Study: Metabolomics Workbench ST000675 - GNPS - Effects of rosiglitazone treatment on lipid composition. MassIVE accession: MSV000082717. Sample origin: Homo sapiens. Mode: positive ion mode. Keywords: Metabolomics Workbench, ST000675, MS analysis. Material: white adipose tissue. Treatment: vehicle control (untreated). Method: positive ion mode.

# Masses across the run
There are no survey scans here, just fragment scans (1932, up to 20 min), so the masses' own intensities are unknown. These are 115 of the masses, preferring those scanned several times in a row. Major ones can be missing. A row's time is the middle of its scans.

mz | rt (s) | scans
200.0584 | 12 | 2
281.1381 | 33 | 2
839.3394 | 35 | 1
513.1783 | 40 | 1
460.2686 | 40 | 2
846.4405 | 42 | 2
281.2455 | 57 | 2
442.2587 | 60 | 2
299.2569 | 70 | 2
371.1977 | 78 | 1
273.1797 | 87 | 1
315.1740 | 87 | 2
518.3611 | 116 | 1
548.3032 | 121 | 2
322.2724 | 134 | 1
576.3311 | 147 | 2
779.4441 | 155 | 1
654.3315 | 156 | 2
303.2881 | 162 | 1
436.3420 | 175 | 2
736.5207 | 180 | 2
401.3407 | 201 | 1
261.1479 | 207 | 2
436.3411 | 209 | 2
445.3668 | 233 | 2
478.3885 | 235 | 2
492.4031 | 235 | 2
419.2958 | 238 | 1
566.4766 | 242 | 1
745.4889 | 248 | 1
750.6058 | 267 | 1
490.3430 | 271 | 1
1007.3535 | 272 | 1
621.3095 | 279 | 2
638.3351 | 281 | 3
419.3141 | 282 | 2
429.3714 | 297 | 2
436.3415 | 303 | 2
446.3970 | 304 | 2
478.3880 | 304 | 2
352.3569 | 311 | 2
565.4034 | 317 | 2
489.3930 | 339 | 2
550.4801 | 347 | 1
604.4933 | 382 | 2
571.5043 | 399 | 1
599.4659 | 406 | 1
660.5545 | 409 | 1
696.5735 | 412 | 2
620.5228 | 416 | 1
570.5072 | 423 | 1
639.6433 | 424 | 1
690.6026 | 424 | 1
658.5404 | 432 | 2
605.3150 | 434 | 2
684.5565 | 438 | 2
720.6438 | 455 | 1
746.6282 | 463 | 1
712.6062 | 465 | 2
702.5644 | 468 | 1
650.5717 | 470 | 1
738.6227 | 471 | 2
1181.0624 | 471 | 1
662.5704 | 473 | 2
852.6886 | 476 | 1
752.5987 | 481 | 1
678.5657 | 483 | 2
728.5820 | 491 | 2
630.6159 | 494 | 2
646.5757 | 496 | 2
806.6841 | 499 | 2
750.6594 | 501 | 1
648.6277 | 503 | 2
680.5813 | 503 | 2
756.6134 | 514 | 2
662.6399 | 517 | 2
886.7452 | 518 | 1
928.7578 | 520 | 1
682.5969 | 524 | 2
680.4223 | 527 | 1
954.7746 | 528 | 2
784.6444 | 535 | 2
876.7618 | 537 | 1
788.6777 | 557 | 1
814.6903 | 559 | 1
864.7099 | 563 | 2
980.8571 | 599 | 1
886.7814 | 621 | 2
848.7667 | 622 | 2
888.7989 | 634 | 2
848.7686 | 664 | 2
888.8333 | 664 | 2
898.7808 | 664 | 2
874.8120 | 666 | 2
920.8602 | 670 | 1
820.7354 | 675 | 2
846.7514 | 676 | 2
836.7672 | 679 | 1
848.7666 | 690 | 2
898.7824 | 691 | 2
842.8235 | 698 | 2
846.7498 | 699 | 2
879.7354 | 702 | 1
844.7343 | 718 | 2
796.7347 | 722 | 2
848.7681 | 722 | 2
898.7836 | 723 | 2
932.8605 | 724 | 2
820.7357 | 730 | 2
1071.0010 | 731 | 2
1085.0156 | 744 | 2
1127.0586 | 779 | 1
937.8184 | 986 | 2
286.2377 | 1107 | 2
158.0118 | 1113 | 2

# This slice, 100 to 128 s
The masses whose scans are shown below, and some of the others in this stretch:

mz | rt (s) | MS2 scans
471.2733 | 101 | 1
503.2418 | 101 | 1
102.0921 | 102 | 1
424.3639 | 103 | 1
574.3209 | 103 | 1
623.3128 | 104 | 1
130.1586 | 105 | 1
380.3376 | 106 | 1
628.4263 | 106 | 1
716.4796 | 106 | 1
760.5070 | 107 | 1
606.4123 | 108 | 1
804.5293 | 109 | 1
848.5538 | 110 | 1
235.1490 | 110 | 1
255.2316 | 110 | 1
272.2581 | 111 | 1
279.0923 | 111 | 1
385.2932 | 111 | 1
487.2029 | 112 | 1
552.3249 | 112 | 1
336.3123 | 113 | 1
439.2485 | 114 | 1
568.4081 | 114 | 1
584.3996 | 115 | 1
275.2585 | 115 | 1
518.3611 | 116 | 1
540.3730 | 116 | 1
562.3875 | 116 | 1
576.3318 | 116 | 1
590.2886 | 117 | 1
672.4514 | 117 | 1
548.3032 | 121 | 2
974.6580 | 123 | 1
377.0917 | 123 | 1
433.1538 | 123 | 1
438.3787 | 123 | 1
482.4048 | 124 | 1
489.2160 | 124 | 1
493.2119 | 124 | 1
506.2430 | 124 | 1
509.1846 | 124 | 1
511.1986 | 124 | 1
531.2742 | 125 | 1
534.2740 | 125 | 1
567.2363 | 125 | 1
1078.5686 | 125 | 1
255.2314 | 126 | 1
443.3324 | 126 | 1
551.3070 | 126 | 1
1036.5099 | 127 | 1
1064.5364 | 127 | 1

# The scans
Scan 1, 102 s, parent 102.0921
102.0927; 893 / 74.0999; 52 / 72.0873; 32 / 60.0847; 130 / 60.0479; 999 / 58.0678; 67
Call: Tentative composition C5H12NO+.

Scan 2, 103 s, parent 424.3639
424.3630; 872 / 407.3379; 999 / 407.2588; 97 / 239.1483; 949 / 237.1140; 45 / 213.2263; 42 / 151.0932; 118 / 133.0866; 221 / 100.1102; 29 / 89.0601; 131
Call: [M+NH4]+ of C22H46O6; probably Laureth-5, CCCCCCCCCCCCOCCOCCOCCOCCOCCO or a near isomer. Likely class: Organooxygen compounds.
Peaks: m/z 424.3630 precursor; m/z 407.3379 C22H47O6+ (loss of NH3); m/z 239.1483 C10H23O6+

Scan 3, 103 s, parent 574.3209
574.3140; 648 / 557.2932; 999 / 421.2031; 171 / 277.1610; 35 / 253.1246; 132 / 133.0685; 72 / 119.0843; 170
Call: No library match. Candidate ion formulas, none certain: C32H48NO6S+ 0.12. Losses from the precursor: NH3 to 557.2932.

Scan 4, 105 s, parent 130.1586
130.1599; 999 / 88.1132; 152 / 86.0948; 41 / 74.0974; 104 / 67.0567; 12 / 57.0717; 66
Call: Composition C8H20N+; not identified further. Likely class: Organonitrogen compounds.
Peaks: m/z 130.1599 precursor; m/z 88.1132 C5H14N+ (loss of C3H6); m/z 74.0974 C4H12N+ (loss of C4H8)

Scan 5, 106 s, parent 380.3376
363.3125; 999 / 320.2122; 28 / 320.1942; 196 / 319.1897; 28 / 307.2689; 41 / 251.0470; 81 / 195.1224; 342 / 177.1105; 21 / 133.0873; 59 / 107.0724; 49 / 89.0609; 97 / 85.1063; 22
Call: [M+NH4]+ of C20H42O5; probably 3,6,9,12-Tetraoxatetracosan-1-ol, CCCCCCCCCCCCOCCOCCOCCOCCO or a near isomer. Likely class: Organooxygen compounds.
Peaks: m/z 363.3125 C20H43O5+ (loss of NH3); m/z 195.1224 C8H19O5+

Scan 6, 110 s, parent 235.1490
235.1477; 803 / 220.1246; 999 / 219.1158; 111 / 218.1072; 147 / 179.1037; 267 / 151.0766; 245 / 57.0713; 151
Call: Tentative composition C18H19+. This scan alone may not settle the call.
Peaks: m/z 235.1477 precursor; m/z 220.1246 C17H16+•; m/z 219.1158 C17H15+ (loss of CH4)

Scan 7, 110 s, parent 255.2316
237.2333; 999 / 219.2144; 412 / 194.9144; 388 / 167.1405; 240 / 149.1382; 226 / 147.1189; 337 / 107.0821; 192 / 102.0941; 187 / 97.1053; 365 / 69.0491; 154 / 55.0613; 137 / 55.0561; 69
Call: Composition C16H31O2+; not identified further. This scan alone may not settle the call.

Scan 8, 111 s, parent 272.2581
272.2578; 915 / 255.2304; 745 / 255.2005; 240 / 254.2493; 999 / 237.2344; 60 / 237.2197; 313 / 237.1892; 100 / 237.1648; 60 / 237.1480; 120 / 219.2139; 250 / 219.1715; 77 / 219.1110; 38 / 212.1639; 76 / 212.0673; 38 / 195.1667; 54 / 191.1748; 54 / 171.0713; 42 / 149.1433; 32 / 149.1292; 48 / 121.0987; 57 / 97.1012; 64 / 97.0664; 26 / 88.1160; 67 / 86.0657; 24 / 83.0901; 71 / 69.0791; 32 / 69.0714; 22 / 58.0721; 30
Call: C16H34NO2+; most likely C16H33NO2 as [M+H]+. No structure assigned. Likely class: Fatty Acyls.
Peaks: m/z 272.2578 precursor; m/z 255.2304 C16H31O2+ (loss of NH3); m/z 254.2493 C16H32NO+ (loss of H2O); m/z 237.2197 C16H29O+ (loss of H2O + NH3); m/z 97.1012 C7H13+

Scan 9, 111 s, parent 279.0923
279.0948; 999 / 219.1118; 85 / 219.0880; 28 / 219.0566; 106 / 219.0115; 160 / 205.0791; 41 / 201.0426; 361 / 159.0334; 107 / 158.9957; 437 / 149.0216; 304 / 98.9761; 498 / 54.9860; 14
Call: Composition C18H16OP+; not identified further. Much of the strong signal is not assigned to this ion.

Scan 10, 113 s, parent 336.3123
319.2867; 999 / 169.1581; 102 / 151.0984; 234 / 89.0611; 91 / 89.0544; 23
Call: [M+NH4]+ of C18H38O4; a weak lead is Triethylene Glycol Monododecyl Ether, CCCCCCCCCCCCOCCOCCOCCO or something close to it. This scan alone may not settle the call.
Candidates for C18H38O4 [M+NH4]+, with the chance of each: Triethylene Glycol Monododecyl Ether, CCCCCCCCCCCCOCCOCCOCCO 0.47; 2-[2-[2-(10-methylundecoxy)ethoxy]ethoxy]ethanol, CC(C)CCCCCCCCCOCCOCCOCCO 0.05; 2-[2-[2-(3-methylundecoxy)ethoxy]ethoxy]ethanol, CCCCCCCCC(C)CCOCCOCCOCCO 0.03; 2-[2-[2-(9-methylundecoxy)ethoxy]ethoxy]ethanol, CCC(C)CCCCCCCCOCCOCCOCCO 0.03; not listed 0.42
Peaks: m/z 319.2867 C18H39O4+ (loss of NH3); m/z 169.1581 C11H21O+

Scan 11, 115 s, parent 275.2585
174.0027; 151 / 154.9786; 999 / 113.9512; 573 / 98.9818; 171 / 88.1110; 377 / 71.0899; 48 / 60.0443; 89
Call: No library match. No formula scored well. Low-mass fragments fit 60.0443 C2H6NO+.

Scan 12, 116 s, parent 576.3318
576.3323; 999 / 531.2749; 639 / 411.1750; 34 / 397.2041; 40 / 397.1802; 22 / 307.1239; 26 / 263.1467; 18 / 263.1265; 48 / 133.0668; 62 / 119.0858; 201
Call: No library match. No formula scored well. Losses from the precursor: C2H7N to 531.2749. Low-mass fragments fit 119.0858 C9H11+.

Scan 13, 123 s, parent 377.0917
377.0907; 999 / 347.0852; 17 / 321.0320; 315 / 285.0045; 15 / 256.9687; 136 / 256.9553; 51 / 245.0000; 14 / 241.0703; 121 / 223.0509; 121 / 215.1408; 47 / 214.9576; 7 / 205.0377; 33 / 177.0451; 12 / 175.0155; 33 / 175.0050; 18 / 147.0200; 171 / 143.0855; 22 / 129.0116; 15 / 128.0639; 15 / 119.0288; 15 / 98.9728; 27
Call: Likely iron adduct ion: FeC17H23NO5+.

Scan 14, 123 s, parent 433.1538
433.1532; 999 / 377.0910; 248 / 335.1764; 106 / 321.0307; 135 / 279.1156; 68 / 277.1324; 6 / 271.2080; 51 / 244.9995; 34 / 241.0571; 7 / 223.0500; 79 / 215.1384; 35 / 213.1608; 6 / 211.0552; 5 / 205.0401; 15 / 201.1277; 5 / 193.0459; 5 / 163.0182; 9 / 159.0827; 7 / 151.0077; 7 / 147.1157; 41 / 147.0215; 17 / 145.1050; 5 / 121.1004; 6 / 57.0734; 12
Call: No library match. No formula scored well. Losses from the precursor: C4H8 to 377.0910, H3PO4 to 335.1764.

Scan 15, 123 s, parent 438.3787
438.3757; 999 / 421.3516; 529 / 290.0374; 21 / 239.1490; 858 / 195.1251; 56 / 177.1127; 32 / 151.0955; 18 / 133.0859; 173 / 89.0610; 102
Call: C23H52NO6+; most likely C23H48O6 as [M+NH4]+. No structure assigned. Likely class: Organooxygen compounds.
Candidates for C23H48O6 [M+NH4]+, with the chance of each: 2-[2-[2-[2-(2-tridecoxyethoxy)ethoxy]ethoxy]ethoxy]ethanol, CCCCCCCCCCCCCOCCOCCOCCOCCOCCO 0.20; CCCCCCCCCCCC(C)OCCOCCOCCOCCOCCO (in silico) 0.08; CC(C)CC(C)CCCC(C)CCOCCOCCOCCOCCOCCO 0.03; not listed 0.69
Peaks: m/z 438.3757 precursor; m/z 421.3516 C23H49O6+ (loss of NH3); m/z 239.1490 C10H23O6+

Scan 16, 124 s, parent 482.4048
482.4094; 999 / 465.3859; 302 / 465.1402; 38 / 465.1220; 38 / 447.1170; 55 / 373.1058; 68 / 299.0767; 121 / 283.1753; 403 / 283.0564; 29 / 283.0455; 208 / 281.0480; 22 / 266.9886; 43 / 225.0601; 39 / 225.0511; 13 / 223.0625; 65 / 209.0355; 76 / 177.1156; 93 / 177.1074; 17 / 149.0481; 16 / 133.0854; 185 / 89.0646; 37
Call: Composition C25H56NO7+; not identified further. This scan alone may not settle the call.

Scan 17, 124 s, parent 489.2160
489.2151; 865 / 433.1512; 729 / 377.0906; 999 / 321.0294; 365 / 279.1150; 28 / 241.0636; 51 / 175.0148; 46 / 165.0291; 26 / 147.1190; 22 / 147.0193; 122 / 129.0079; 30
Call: Tentative composition C23H39O7P2+. This ion alone may not settle the call.
Peaks: m/z 489.2151 precursor; m/z 433.1512 C19H31O7P2+ (loss of C4H8); m/z 377.0906 C15H23O7P2+; m/z 321.0294 C11H15O7P2+; m/z 175.0148 C6H8O4P+

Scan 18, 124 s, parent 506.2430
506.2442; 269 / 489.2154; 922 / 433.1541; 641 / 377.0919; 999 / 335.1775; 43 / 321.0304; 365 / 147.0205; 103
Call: C23H42NO7P2+; most likely C23H38O7P2 as [M+NH4]+. No structure assigned.
Candidates for C23H38O7P2 [M+NH4]+, with the chance of each: CC(C)(C)c1cc(C(C)(C)C)c(OP2OCC3(CO2)COP(=O)(O)OC3)c(C(C)(C)C)c1 (in silico) 0.18; not listed 0.82
Peaks: m/z 506.2442 precursor; m/z 489.2154 C23H39O7P2+ (loss of NH3); m/z 433.1541 C19H31O7P2+ (loss of C4H11N); m/z 377.0919 C15H23O7P2+; m/z 335.1775 C19H28O3P+; m/z 321.0304 C11H15O7P2+; m/z 147.0205 C5H8O3P+

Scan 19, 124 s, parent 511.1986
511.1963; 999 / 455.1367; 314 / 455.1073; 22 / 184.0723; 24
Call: Comes out with scan 18, and together they fit one molecule, C23H38O7P2, as [M+NH4]+ there and [M+Na]+ here. So this ion is probably C23H38NaO7P2+.
Peaks: m/z 511.1963 precursor; m/z 455.1367 C19H30NaO7P2+ (loss of C4H8)

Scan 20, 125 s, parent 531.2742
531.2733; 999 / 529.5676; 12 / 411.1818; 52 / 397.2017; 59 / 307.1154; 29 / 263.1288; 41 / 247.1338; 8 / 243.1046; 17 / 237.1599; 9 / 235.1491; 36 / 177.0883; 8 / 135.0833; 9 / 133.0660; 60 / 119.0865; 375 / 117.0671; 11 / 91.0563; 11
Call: Tentative composition C33H39O6+. This ion alone may not settle the call.
Peaks: m/z 531.2733 precursor; m/z 411.1818 C24H27O6+; m/z 397.2017 C24H29O5+; m/z 307.1154 C16H19O6+; m/z 263.1288 C15H19O4+; m/z 235.1491 C18H19+; m/z 133.0660 C9H9O+; m/z 119.0865 C9H11+

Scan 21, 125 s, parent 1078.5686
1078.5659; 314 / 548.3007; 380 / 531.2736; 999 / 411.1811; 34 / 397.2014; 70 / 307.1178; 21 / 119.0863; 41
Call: Tentative composition C66H80NO12+. This ion alone may not settle the call. Much of the strong signal is not assigned to this ion.

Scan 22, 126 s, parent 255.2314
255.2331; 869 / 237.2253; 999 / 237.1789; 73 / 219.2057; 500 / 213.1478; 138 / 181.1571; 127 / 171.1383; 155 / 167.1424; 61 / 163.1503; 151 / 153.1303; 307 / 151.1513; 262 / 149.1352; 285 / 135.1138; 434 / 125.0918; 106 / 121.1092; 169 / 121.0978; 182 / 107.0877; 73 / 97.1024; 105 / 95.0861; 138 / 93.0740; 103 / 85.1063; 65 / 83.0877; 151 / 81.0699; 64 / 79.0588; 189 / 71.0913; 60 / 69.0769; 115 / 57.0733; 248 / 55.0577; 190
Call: C16H31O2+; most likely C16H30O2 as [M+H]+. No structure assigned. Much of the strong signal is not assigned to this ion.

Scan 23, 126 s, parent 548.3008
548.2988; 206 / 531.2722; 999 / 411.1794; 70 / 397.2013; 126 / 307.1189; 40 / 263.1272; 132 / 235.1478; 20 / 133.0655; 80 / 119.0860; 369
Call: C33H42NO6+; most likely C33H38O6 as [M+NH4]+. No structure assigned.
Peaks: m/z 548.2988 precursor; m/z 531.2722 C33H39O6+ (loss of NH3); m/z 411.1794 C24H27O6+; m/z 397.2013 C24H29O5+; m/z 263.1272 C15H19O4+; m/z 133.0655 C9H9O+; m/z 119.0860 C9H11+

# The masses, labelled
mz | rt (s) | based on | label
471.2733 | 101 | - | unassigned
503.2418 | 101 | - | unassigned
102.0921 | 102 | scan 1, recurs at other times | tentatively C5H12NO+ (perhaps background, or a peak's tail)
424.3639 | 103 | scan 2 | likely Laureth-5 or an isomer, C22H46O6 [M+NH4]+, usually a lab contaminant
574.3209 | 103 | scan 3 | unassigned
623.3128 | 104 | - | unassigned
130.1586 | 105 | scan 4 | C8H20N+
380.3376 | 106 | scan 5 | likely 3,6,9,12-Tetraoxatetracosan-1-ol or an isomer, C20H42O5 [M+NH4]+, usually a lab contaminant
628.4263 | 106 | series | probably a PEG-type polymer or detergent, one of a series with steps of C2H4O
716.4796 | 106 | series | probably a PEG-type polymer or detergent, one of a series with steps of C2H4O
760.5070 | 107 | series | probably a PEG-type polymer or detergent, one of a series with steps of C2H4O
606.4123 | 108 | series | probably a PEG-type polymer or detergent, one of a series with steps of C2H4O
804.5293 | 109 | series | probably a PEG-type polymer or detergent, one of a series with steps of C2H4O
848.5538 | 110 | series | probably a PEG-type polymer or detergent, one of a series with steps of C2H4O
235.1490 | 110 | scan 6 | tentatively C18H19+
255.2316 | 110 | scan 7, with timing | probably [M+H-NH3]+ of the molecule that gives 272.2581 (C16H33NO2)
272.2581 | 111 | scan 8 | probably C16H33NO2 [M+H]+
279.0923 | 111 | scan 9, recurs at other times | probably C18H16OP+ (the spectrum may be mixed) (perhaps background, or a peak's tail)
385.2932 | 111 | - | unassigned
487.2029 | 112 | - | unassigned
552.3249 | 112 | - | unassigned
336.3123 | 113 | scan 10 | tentatively Triethylene Glycol Monododecyl Ether or an isomer, C18H38O4 [M+NH4]+, usually a lab contaminant
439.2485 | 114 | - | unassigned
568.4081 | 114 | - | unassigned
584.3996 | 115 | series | probably a PEG-type polymer or detergent, one of a series with steps of C2H4O
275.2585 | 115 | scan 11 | unassigned
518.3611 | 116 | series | probably a PEG-type polymer or detergent, one of a series with steps of C2H4O
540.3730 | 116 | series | probably a PEG-type polymer or detergent, one of a series with steps of C2H4O
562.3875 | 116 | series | probably a PEG-type polymer or detergent, one of a series with steps of C2H4O
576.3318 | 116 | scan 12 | unassigned
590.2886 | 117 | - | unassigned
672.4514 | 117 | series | probably a PEG-type polymer or detergent, one of a series with steps of C2H4O
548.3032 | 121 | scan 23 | probably C33H38O6 [M+NH4]+
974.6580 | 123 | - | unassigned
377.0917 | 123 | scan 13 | probably an iron adduct ion
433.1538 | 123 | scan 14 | unassigned
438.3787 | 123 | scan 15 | probably C23H48O6 [M+NH4]+
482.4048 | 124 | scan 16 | probably C25H56NO7+
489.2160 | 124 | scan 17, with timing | probably [M+H]+ of the molecule that gives 506.2430 (C23H38O7P2)
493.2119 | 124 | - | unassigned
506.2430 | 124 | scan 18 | probably C23H38O7P2 [M+NH4]+
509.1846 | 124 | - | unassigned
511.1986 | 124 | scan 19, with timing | probably [M+Na]+ of the molecule that gives 506.2430 (C23H38O7P2)
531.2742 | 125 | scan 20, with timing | probably [M+H]+ of the molecule that gives 548.3032 (C33H38O6)
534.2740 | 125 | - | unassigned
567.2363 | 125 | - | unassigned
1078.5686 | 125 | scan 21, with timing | probably [2M+NH4]+ of the molecule that gives 548.3032 (C33H38O6)
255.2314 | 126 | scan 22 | probably C16H30O2 [M+H]+ (the spectrum may be mixed)
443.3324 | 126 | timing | probably [M+Na]+ of the molecule that gives 438.3787 (C23H48O6)
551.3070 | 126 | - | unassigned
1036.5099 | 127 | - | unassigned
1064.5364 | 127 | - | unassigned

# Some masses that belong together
- At 111 s, 2 masses probably come from one molecule, C16H33NO2: 272.2581 [M+H]+ and 255.2316 [M+H-NH3]+.
- At 121 s, 3 masses probably come from one molecule, C33H38O6: 548.3032 [M+NH4]+, 531.2742 [M+H]+ and 1078.5686 [2M+NH4]+.
- At 123 s, 2 masses probably come from one molecule, C23H48O6: 438.3787 [M+NH4]+ and 443.3324 [M+Na]+.
- At 124 s, 3 masses probably come from one molecule, C23H38O7P2: 506.2430 [M+NH4]+, 489.2160 [M+H]+ and 511.1986 [M+Na]+.